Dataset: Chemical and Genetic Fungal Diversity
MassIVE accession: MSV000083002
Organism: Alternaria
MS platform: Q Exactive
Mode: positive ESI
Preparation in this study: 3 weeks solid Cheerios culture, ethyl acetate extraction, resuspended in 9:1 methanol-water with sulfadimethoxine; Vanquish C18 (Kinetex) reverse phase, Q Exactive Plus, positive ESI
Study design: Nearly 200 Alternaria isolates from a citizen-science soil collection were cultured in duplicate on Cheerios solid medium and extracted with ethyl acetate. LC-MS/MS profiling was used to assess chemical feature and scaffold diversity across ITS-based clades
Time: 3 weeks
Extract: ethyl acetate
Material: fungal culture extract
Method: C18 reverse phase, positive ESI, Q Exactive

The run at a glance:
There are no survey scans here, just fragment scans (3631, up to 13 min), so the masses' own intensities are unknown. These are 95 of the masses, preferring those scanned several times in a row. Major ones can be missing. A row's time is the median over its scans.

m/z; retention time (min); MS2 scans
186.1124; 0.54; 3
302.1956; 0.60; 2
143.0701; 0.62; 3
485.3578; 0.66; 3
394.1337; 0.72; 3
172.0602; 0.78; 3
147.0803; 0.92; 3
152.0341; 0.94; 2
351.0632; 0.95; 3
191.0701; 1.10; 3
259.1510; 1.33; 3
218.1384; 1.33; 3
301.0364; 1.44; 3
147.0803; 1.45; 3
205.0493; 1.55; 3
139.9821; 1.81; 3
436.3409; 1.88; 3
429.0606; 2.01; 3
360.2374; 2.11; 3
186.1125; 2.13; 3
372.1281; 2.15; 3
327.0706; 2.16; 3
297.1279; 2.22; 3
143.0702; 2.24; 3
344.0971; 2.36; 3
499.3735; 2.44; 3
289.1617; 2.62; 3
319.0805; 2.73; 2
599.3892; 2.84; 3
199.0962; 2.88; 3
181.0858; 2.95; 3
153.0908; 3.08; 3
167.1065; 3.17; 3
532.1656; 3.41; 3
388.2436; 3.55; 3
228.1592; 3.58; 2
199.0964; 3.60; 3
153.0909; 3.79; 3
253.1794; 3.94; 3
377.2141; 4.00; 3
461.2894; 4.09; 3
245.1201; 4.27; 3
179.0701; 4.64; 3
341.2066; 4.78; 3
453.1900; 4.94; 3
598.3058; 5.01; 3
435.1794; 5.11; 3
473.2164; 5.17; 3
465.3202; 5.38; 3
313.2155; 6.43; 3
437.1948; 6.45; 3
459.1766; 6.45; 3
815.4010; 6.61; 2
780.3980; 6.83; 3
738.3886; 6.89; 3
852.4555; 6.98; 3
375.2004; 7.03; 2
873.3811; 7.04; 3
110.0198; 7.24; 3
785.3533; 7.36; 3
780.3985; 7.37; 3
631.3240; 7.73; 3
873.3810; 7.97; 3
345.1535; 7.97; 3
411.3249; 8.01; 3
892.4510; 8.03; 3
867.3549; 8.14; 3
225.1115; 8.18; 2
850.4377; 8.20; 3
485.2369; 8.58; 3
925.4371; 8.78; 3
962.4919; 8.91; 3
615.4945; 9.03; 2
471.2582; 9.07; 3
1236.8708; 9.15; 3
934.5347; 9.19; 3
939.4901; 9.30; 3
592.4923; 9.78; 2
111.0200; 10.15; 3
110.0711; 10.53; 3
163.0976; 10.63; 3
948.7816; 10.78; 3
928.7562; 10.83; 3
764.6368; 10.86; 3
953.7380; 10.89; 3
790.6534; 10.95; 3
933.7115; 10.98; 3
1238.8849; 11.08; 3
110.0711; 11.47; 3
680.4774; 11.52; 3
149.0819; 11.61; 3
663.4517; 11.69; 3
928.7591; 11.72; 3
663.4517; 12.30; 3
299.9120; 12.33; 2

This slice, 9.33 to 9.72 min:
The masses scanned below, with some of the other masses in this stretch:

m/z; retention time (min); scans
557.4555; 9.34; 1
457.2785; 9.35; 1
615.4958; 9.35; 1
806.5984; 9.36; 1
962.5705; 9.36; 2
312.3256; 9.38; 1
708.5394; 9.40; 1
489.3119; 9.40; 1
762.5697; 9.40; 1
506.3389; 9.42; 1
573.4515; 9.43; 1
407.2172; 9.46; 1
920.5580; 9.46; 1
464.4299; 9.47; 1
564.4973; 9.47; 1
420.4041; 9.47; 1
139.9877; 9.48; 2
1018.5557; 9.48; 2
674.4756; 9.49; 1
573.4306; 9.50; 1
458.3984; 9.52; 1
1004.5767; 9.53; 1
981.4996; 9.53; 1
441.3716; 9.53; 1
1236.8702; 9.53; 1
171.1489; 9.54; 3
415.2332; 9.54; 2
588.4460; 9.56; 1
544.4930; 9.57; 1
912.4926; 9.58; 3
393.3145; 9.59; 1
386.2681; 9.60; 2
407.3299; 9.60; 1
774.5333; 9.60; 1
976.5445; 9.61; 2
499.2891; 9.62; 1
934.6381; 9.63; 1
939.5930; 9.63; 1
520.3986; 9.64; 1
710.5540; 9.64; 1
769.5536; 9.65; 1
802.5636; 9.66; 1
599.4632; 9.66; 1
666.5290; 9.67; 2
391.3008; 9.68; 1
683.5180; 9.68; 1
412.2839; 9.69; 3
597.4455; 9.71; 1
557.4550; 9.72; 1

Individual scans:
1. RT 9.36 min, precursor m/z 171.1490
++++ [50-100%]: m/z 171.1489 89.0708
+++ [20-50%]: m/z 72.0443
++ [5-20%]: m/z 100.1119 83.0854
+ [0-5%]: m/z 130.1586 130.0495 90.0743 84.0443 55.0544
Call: Tentatively 3-Cyclohexyl-1,1-dimethylurea, CN(C)C(=O)NC1CCCCC1 (C9H18N2O, [M+H]+). Confidence 0.52.
Structure candidates for C9H18N2O [M+H]+, most likely first:
- 3-Cyclohexyl-1,1-dimethylurea, CN(C)C(=O)NC1CCCCC1: 52%
- other: 48%
Assigned peaks:
- 72.0443 C3H6NO+ (C6H13N lost)
- 83.0854 C6H11+ (C3H8N2O lost)
- 89.0708 C3H9N2O+ (C6H10 lost)
- 100.1119 C6H14N+ (C3H5NO lost)
- 171.1489 C9H19N2O+ (precursor)

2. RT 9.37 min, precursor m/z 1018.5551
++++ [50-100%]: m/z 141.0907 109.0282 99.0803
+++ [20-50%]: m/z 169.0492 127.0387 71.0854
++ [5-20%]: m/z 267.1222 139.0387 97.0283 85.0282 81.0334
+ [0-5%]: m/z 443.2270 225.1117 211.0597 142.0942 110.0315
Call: C50H84NO20+; most likely C50H80O20 as [M+NH4]+. No structure assigned. Confidence 0.83.
Assigned peaks:
- 71.0854 C5H11+
- 81.0334 C5H5O+
- 85.0282 C4H5O2+
- 97.0283 C5H5O2+
- 99.0803 C6H11O+
- 109.0282 C6H5O2+
- 127.0387 C6H7O3+
- 139.0387 C7H7O3+
- 141.0907 C8H13O2+
- 169.0492 C8H9O4+
- 211.0597 C10H11O5+
- 225.1117 C12H17O4+
- 267.1222 C14H19O5+

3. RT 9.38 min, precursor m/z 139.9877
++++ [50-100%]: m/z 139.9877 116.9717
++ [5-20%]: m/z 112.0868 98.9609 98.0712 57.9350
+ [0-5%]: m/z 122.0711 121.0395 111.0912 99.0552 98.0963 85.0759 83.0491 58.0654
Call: No confident match or formula.

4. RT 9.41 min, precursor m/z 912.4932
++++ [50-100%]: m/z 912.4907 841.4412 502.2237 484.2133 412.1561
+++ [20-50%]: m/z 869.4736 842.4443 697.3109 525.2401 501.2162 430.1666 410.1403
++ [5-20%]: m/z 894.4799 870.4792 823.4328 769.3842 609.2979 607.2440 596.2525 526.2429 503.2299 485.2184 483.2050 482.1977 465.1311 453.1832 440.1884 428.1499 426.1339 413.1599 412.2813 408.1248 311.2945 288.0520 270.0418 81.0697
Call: Small ions: 81.0697 C6H9+.

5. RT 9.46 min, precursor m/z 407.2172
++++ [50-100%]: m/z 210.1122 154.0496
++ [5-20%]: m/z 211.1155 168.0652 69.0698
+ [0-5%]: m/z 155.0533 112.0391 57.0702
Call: Small ions: 168.0652 C8H10NO3+, 154.0496 C7H8NO3+, 69.0698 C5H9+.

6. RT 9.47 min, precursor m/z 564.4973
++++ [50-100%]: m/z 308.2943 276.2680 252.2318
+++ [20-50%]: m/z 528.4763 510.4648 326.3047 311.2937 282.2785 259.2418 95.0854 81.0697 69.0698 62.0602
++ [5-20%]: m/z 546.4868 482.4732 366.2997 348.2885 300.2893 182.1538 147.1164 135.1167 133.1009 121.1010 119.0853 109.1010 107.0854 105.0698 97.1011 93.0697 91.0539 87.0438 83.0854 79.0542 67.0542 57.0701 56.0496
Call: Ion formula C35H66NO4+; adduct and structure open. Confidence 1.00.
Assigned peaks:
- 56.0496 C3H6N+
- 57.0701 C4H9+
- 62.0602 C2H8NO+
- 67.0542 C5H7+
- 69.0698 C5H9+
- 79.0542 C6H7+
- 81.0697 C6H9+
- 83.0854 C6H11+
- 87.0438 C4H7O2+
- 91.0539 C7H7+
- 93.0697 C7H9+
- 95.0854 C7H11+
- 97.1011 C7H13+
- 105.0698 C8H9+
- 107.0854 C8H11+
- 109.1010 C8H13+
- 119.0853 C9H11+
- 121.1010 C9H13+
- 133.1009 C10H13+
- 135.1167 C10H15+
- 147.1164 C11H15+
- 182.1538 C11H20NO+
- 252.2318 C16H30NO+
- 259.2418 C19H31+
- 276.2680 C19H34N+
- 282.2785 C18H36NO+
- 300.2893 C18H38NO2+
- 308.2943 C20H38NO+
- 311.2937 C20H39O2+
- 326.3047 C20H40NO2+
- 348.2885 C22H38NO2+
- 366.2997 C22H40NO3+ (C13H26O lost)
- 510.4648 C35H60NO+ (3 H2O lost)
- 528.4763 C35H62NO2+ (2 H2O lost)
- 546.4868 C35H64NO3+ (H2O lost)

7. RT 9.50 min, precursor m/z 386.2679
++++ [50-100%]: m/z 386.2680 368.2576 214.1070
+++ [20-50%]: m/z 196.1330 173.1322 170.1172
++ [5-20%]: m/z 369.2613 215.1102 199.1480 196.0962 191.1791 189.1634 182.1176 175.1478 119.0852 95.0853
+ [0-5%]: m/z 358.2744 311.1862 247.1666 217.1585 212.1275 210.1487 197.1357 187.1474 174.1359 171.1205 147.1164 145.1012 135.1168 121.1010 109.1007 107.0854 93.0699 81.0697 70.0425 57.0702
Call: C24H36NO3+; most likely C24H35NO3 as [M+H]+. No structure assigned. Confidence 0.92.
Assigned peaks:
- 95.0853 C7H11+
- 119.0852 C9H11+
- 135.1168 C10H15+
- 147.1164 C11H15+
- 170.1172 C9H16NO2+
- 173.1322 C13H17+
- 175.1478 C13H19+
- 182.1176 C10H16NO2+
- 189.1634 C14H21+ (C10H15NO3 lost)
- 191.1791 C14H23+ (C10H13NO3 lost)
- 196.0962 C10H14NO3+ (C14H22 lost)
- 196.1330 C11H18NO2+ (C13H18O lost)
- 199.1480 C15H19+ (C9H17NO3 lost)
- 217.1585 C15H21O+ (C9H15NO2 lost)
- 358.2744 C23H36NO2+ (CO lost)
- 368.2576 C24H34NO2+ (H2O lost)
- 386.2680 C24H36NO3+ (precursor)

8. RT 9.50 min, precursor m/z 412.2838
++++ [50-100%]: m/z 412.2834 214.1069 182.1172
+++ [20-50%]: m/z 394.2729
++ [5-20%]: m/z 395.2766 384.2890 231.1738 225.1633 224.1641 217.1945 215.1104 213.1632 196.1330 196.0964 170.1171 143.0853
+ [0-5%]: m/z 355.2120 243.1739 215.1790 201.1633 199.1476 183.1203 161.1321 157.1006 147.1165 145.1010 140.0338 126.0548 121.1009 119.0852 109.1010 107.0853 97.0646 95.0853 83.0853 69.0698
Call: Ion formula C26H38NO3+; adduct and structure open. Confidence 0.99.
Assigned peaks:
- 69.0698 C5H9+
- 109.1010 C8H13+
- 119.0852 C9H11+
- 143.0853 C11H11+
- 170.1171 C9H16NO2+
- 182.1172 C10H16NO2+
- 196.0964 C10H14NO3+
- 196.1330 C11H18NO2+
- 201.1633 C15H21+
- 213.1632 C16H21+ (C10H17NO3 lost)
- 217.1945 C16H25+ (C10H13NO3 lost)
- 224.1641 C13H22NO2+ (C13H16O lost)
- 225.1633 C17H21+ (C9H17NO3 lost)
- 231.1738 C16H23O+ (C10H15NO2 lost)
- 243.1739 C17H23O+ (C9H15NO2 lost)
- 384.2890 C25H38NO2+ (CO lost)
- 394.2729 C26H36NO2+ (H2O lost)
- 412.2834 C26H38NO3+ (precursor)

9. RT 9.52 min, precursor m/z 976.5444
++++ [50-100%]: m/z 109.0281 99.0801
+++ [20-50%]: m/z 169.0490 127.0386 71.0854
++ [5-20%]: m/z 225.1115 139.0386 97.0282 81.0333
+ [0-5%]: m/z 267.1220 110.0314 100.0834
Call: C48H82NO19+; most likely C48H78O19 as [M+NH4]+. No structure assigned. Confidence 0.75.
Assigned peaks:
- 71.0854 C5H11+
- 81.0333 C5H5O+
- 97.0282 C5H5O2+
- 99.0801 C6H11O+
- 109.0281 C6H5O2+
- 127.0386 C6H7O3+
- 139.0386 C7H7O3+
- 169.0490 C8H9O4+
- 225.1115 C12H17O4+

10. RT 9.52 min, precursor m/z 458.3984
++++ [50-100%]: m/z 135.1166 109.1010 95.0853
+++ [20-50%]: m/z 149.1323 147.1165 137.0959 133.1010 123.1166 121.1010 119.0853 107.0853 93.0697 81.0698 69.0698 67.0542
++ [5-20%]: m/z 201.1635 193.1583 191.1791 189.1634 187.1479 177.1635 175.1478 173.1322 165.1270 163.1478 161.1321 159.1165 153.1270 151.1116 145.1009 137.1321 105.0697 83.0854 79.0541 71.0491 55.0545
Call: C30H52NO2+; most likely C30H48O2 as [M+NH4]+. No structure assigned. Confidence 0.93. Likely class: Prenol lipids.
Assigned peaks:
- 55.0545 C4H7+
- 67.0542 C5H7+
- 69.0698 C5H9+
- 71.0491 C4H7O+
- 79.0541 C6H7+
- 81.0698 C6H9+
- 83.0854 C6H11+
- 93.0697 C7H9+
- 95.0853 C7H11+
- 105.0697 C8H9+
- 107.0853 C8H11+
- 109.1010 C8H13+
- 119.0853 C9H11+
- 121.1010 C9H13+
- 123.1166 C9H15+
- 133.1010 C10H13+
- 135.1166 C10H15+
- 137.0959 C9H13O+
- 137.1321 C10H17+
- 145.1009 C11H13+
- 147.1165 C11H15+
- 149.1323 C11H17+
- 151.1116 C10H15O+
- 153.1270 C10H17O+
- 159.1165 C12H15+
- 161.1321 C12H17+
- 163.1478 C12H19+
- 165.1270 C11H17O+
- 173.1322 C13H17+
- 175.1478 C13H19+
- 177.1635 C13H21+
- 187.1479 C14H19+
- 189.1634 C14H21+
- 191.1791 C14H23+
- 193.1583 C13H21O+
- 201.1635 C15H21+

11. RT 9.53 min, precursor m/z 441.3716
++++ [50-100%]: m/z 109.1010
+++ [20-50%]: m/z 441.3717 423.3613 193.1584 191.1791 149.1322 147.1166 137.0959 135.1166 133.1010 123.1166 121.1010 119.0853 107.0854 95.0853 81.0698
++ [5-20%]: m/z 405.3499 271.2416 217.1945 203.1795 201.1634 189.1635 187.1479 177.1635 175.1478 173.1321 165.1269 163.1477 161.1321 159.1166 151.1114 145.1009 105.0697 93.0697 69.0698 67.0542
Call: Appears at about the same time as scan 10, and the two masses fit one molecule, C30H48O2, as [M+NH4]+ there and [M+H]+ here. That would make the ion C30H49O2+.
Assigned peaks:
- 67.0542 C5H7+
- 69.0698 C5H9+
- 81.0698 C6H9+
- 93.0697 C7H9+
- 95.0853 C7H11+
- 105.0697 C8H9+
- 107.0854 C8H11+
- 109.1010 C8H13+
- 119.0853 C9H11+
- 121.1010 C9H13+
- 123.1166 C9H15+
- 133.1010 C10H13+
- 135.1166 C10H15+
- 137.0959 C9H13O+
- 145.1009 C11H13+
- 147.1166 C11H15+
- 149.1322 C11H17+
- 151.1114 C10H15O+
- 159.1166 C12H15+
- 161.1321 C12H17+
- 163.1477 C12H19+
- 165.1269 C11H17O+
- 173.1321 C13H17+
- 175.1478 C13H19+
- 177.1635 C13H21+
- 187.1479 C14H19+
- 189.1635 C14H21+
- 191.1791 C14H23+
- 193.1584 C13H21O+
- 201.1634 C15H21+
- 203.1795 C15H23+
- 217.1945 C16H25+
- 271.2416 C20H31+ (C10H18O2 lost)
- 405.3499 C30H45+ (2 H2O lost)
- 423.3613 C30H47O+ (H2O lost)
- 441.3717 C30H49O2+ (precursor)

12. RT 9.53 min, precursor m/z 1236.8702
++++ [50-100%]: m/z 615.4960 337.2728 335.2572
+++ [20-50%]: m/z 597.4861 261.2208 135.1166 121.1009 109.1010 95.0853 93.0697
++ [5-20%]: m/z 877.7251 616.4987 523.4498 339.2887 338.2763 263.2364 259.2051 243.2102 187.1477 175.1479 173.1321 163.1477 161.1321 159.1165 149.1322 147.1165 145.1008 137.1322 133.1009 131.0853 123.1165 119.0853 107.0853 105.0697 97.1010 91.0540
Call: Small ions: 173.1321 C13H17+, 163.1477 C12H19+, 161.1321 C12H17+, 159.1165 C12H15+, 149.1322 C11H17+, 147.1165 C11H15+, 145.1008 C11H13+, 137.1322 C10H17+, 135.1166 C10H15+, 133.1009 C10H13+, 131.0853 C10H11+, 123.1165 C9H15+, 121.1009 C9H13+, 119.0853 C9H11+, 109.1010 C8H13+, 107.0853 C8H11+, 105.0697 C8H9+, 97.1010 C7H13+, 95.0853 C7H11+, 93.0697 C7H9+, 91.0540 C7H7+.

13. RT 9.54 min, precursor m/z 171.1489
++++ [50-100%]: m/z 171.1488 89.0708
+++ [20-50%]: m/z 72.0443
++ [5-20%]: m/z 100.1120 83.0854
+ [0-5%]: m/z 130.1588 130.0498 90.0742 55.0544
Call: Tentatively 3-Cyclohexyl-1,1-dimethylurea, CN(C)C(=O)NC1CCCCC1 (C9H18N2O, [M+H]+). Confidence 0.52.
Structure candidates for C9H18N2O [M+H]+, most likely first:
- 3-Cyclohexyl-1,1-dimethylurea, CN(C)C(=O)NC1CCCCC1: 52%
- other: 48%
Assigned peaks:
- 72.0443 C3H6NO+ (C6H13N lost)
- 83.0854 C6H11+ (C3H8N2O lost)
- 89.0708 C3H9N2O+ (C6H10 lost)
- 100.1120 C6H14N+ (C3H5NO lost)
- 171.1488 C9H19N2O+ (precursor)

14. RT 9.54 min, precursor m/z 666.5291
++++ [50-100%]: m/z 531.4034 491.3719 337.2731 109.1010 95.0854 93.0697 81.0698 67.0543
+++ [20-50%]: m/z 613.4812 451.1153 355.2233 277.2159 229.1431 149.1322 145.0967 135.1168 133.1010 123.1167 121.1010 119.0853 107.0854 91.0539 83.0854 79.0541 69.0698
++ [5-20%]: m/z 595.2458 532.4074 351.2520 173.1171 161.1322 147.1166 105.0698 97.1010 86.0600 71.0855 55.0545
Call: C39H72NO7+; most likely C39H68O7 as [M+NH4]+. No structure assigned. This ion alone may not settle the call. Confidence 0.70.
Assigned peaks:
- 55.0545 C4H7+
- 67.0543 C5H7+
- 69.0698 C5H9+
- 71.0855 C5H11+
- 79.0541 C6H7+
- 81.0698 C6H9+
- 83.0854 C6H11+
- 91.0539 C7H7+
- 93.0697 C7H9+
- 95.0854 C7H11+
- 97.1010 C7H13+
- 105.0698 C8H9+
- 107.0854 C8H11+
- 109.1010 C8H13+
- 119.0853 C9H11+
- 121.1010 C9H13+
- 123.1167 C9H15+
- 133.1010 C10H13+
- 135.1168 C10H15+
- 147.1166 C11H15+
- 149.1322 C11H17+
- 161.1322 C12H17+
- 173.1171 C9H17O3+
- 229.1431 C12H21O4+
- 277.2159 C18H29O2+
- 337.2731 C21H37O3+
- 351.2520 C21H35O4+
- 491.3719 C30H51O5+ (C9H21NO2 lost)
- 613.4812 C39H65O5+ (2 H2O + NH3 lost)

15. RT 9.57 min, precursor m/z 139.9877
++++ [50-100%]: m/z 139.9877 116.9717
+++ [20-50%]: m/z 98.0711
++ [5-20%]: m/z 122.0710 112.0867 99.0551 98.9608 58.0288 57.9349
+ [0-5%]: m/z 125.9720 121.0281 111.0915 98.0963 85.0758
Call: No confident match or formula.

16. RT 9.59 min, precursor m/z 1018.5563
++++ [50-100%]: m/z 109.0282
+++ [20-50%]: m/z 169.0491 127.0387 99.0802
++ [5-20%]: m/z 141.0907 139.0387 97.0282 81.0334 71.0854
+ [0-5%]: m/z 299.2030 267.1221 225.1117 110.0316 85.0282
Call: C50H84NO20+; most likely C50H80O20 as [M+NH4]+. No structure assigned. Confidence 0.83.
Assigned peaks:
- 71.0854 C5H11+
- 81.0334 C5H5O+
- 97.0282 C5H5O2+
- 99.0802 C6H11O+
- 109.0282 C6H5O2+
- 127.0387 C6H7O3+
- 139.0387 C7H7O3+
- 141.0907 C8H13O2+
- 169.0491 C8H9O4+
- 267.1221 C14H19O5+

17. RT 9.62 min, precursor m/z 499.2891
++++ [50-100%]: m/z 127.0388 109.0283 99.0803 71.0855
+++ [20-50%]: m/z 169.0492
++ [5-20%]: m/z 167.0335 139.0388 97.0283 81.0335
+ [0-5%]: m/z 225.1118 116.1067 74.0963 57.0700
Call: Tentative composition C26H43O9+. Confidence 0.81.
Structure candidates for C26H44O10 [M+H-H2O]+, most likely first:
- CCC(C)CC(=O)OC1C(O)OC(COC(C)=O)C(OC(=O)CC(C)CC)C1OC(=O)CC(C)CC: 20%
- CCCCCC(=O)OC1C(O)OC(COC(C)=O)C(OC(=O)CCCCC)C1OC(=O)CCCCC: 10%
- other: 70%
Assigned peaks:
- 71.0855 C5H11+
- 81.0335 C5H5O+
- 97.0283 C5H5O2+
- 99.0803 C6H11O+
- 109.0283 C6H5O2+
- 127.0388 C6H7O3+
- 139.0388 C7H7O3+
- 167.0335 C8H7O4+
- 169.0492 C8H9O4+
- 225.1118 C12H17O4+

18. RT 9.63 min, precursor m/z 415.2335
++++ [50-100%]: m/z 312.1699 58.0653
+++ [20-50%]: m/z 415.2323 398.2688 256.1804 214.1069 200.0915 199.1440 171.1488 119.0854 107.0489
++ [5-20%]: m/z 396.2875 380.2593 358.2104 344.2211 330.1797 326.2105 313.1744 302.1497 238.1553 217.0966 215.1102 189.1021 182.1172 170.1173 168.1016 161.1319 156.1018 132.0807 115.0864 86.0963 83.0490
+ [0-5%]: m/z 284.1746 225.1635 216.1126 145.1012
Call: [M+H]+ of C22H30N4O4; probably Tentoxin, CC(C)CC1NC(=O)C(C)N(C)C(=O)CNC(=O)C(=Cc2ccccc2)N(C)C1=O or a near isomer. Confidence 0.70. Likely class: Carboxylic acids and derivatives.
Assigned peaks:
- 58.0653 C3H8N+
- 83.0490 C5H7O+
- 86.0963 C5H12N+
- 107.0489 C7H7O+
- 115.0864 C5H11N2O+
- 119.0854 C9H11+
- 132.0807 C9H10N+
- 145.1012 C11H13+
- 156.1018 C8H14NO2+
- 161.1319 C12H17+
- 168.1016 C9H14NO2+
- 170.1173 C9H16NO2+
- 171.1488 C9H19N2O+
- 182.1172 C10H16NO2+
- 189.1021 C11H13N2O+
- 199.1440 C10H19N2O2+
- 200.0915 C9H14NO4+
- 214.1069 C10H16NO4+
- 217.0966 C12H13N2O2+ (C10H18N2O2 lost)
- 225.1635 C17H21+ (C5H10N4O4 lost)
- 238.1553 C12H20N3O2+ (C10H11NO2 lost)
- 256.1804 C16H22N3+ (C6H9NO4 lost)
- 284.1746 C17H22N3O+ (C5H9NO3 lost)
- 302.1497 C16H20N3O3+ (C6H11NO lost)
- 312.1699 C18H22N3O2+ (C4H9NO2 lost)
- 326.2105 C21H28NO2+ (CH3N3O2 lost)
- 330.1797 C18H24N3O3+ (C4H7NO lost)
- 344.2211 C21H30NO3+ (CHN3O lost)
- 415.2323 C22H31N4O4+ (precursor)

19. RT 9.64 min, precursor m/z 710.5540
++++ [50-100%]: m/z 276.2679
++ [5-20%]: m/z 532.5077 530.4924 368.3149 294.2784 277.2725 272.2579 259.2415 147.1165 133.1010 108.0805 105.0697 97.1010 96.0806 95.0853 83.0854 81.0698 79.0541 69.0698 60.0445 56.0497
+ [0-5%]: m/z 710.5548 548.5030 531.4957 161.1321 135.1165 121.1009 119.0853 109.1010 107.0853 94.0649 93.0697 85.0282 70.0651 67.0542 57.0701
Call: Ion formula C41H76NO8+; adduct and structure open. Confidence 1.00. Likely class: Sphingolipids.
Assigned peaks:
- 56.0497 C3H6N+
- 60.0445 C2H6NO+
- 69.0698 C5H9+
- 79.0541 C6H7+
- 81.0698 C6H9+
- 83.0854 C6H11+
- 93.0697 C7H9+
- 95.0853 C7H11+
- 96.0806 C6H10N+
- 97.1010 C7H13+
- 105.0697 C8H9+
- 107.0853 C8H11+
- 108.0805 C7H10N+
- 119.0853 C9H11+
- 121.1009 C9H13+
- 133.1010 C10H13+
- 135.1165 C10H15+
- 147.1165 C11H15+
- 259.2415 C19H31+
- 272.2579 C16H34NO2+
- 276.2679 C19H34N+
- 294.2784 C19H36NO+
- 368.3149 C22H42NO3+
- 530.4924 C35H64NO2+ (C6H12O6 lost)
- 532.5077 C35H66NO2+ (C6H10O6 lost)
- 548.5030 C35H66NO3+ (C6H10O5 lost)
- 710.5548 C41H76NO8+ (precursor)

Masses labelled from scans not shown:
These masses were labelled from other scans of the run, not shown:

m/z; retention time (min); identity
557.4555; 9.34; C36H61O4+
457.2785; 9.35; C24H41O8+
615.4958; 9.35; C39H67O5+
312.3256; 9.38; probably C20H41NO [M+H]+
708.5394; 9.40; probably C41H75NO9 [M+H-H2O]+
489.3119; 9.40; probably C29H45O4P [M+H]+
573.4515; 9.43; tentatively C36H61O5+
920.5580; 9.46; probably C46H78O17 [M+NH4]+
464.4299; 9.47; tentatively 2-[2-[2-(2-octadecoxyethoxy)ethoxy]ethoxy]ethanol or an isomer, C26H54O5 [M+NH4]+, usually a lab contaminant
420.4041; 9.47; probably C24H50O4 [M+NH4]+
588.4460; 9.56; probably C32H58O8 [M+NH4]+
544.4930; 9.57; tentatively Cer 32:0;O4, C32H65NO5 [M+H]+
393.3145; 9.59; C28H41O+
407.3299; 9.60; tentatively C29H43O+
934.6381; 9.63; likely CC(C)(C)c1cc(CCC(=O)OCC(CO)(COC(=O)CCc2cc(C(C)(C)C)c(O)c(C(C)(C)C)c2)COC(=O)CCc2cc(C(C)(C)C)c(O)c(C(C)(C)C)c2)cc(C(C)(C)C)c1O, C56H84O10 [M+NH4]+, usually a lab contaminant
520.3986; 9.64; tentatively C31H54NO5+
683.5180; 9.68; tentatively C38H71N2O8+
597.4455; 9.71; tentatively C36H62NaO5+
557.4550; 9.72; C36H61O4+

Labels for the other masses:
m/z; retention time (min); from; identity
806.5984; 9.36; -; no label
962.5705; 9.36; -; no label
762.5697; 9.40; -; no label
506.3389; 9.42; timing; probably [M+NH4]+ of the molecule that gives 489.3119 (C29H45O4P)
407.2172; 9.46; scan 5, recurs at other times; no label (perhaps background, or a peak's tail)
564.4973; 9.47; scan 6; C35H66NO4+
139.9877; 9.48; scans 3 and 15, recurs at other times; no label (perhaps background, or a peak's tail)
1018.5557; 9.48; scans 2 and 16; probably C50H80O20 [M+NH4]+
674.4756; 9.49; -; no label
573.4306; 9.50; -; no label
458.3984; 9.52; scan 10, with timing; probably [M+NH4]+ of the molecule that gives 441.3716 (C30H48O2)
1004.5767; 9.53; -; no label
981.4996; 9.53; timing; probably [M+Na]+ of the molecule that gives 976.5445 (C48H78O19)
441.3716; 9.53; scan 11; probably C30H48O2 [M+H]+
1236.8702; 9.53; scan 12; no label
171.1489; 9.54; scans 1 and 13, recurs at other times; tentatively 3-Cyclohexyl-1,1-dimethylurea, C9H18N2O [M+H]+ (perhaps background, or a peak's tail)
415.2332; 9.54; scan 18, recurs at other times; likely Tentoxin or an isomer, C22H30N4O4 [M+H]+ (perhaps background, or a peak's tail)
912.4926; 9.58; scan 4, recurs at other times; no label (perhaps background, or a peak's tail)
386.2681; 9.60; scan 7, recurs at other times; probably C24H35NO3 [M+H]+ (perhaps background, or a peak's tail)
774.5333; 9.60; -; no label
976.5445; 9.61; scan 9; probably C48H78O19 [M+NH4]+
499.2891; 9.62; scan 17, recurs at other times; tentatively C26H43O9+ (perhaps background, or a peak's tail)
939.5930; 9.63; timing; probably [M+Na]+ of the molecule that gives 934.6381 (C56H84O10), usually a lab contaminant
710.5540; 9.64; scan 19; C41H76NO8+
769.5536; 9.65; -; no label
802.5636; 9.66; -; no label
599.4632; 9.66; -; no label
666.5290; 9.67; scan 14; probably C39H68O7 [M+NH4]+
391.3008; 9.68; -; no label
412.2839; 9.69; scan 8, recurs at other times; C26H38NO3+ (perhaps background, or a peak's tail)

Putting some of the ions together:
- At 9.40 min, 2 masses probably come from one molecule, C29H45O4P: 489.3119 [M+H]+ and 506.3389 [M+NH4]+.
- At 9.53 min, 2 masses probably come from one molecule, C30H48O2: 441.3716 [M+H]+ and 458.3984 [M+NH4]+.
- At 9.61 min, 2 masses probably come from one molecule, C48H78O19: 976.5445 [M+NH4]+ and 981.4996 [M+Na]+.
- At 9.63 min, 2 masses probably come from one molecule, likely CC(C)(C)c1cc(CCC(=O)OCC(CO)(COC(=O)CCc2cc(C(C)(C)C)c(O)c(C(C)(C)C)c2)COC(=O)CCc2cc(C(C)(C)C)c(O)c(C(C)(C)C)c2)cc(C(C)(C)C)c1O (C56H84O10), usually a lab contaminant: 934.6381 [M+NH4]+ and 939.5930 [M+Na]+.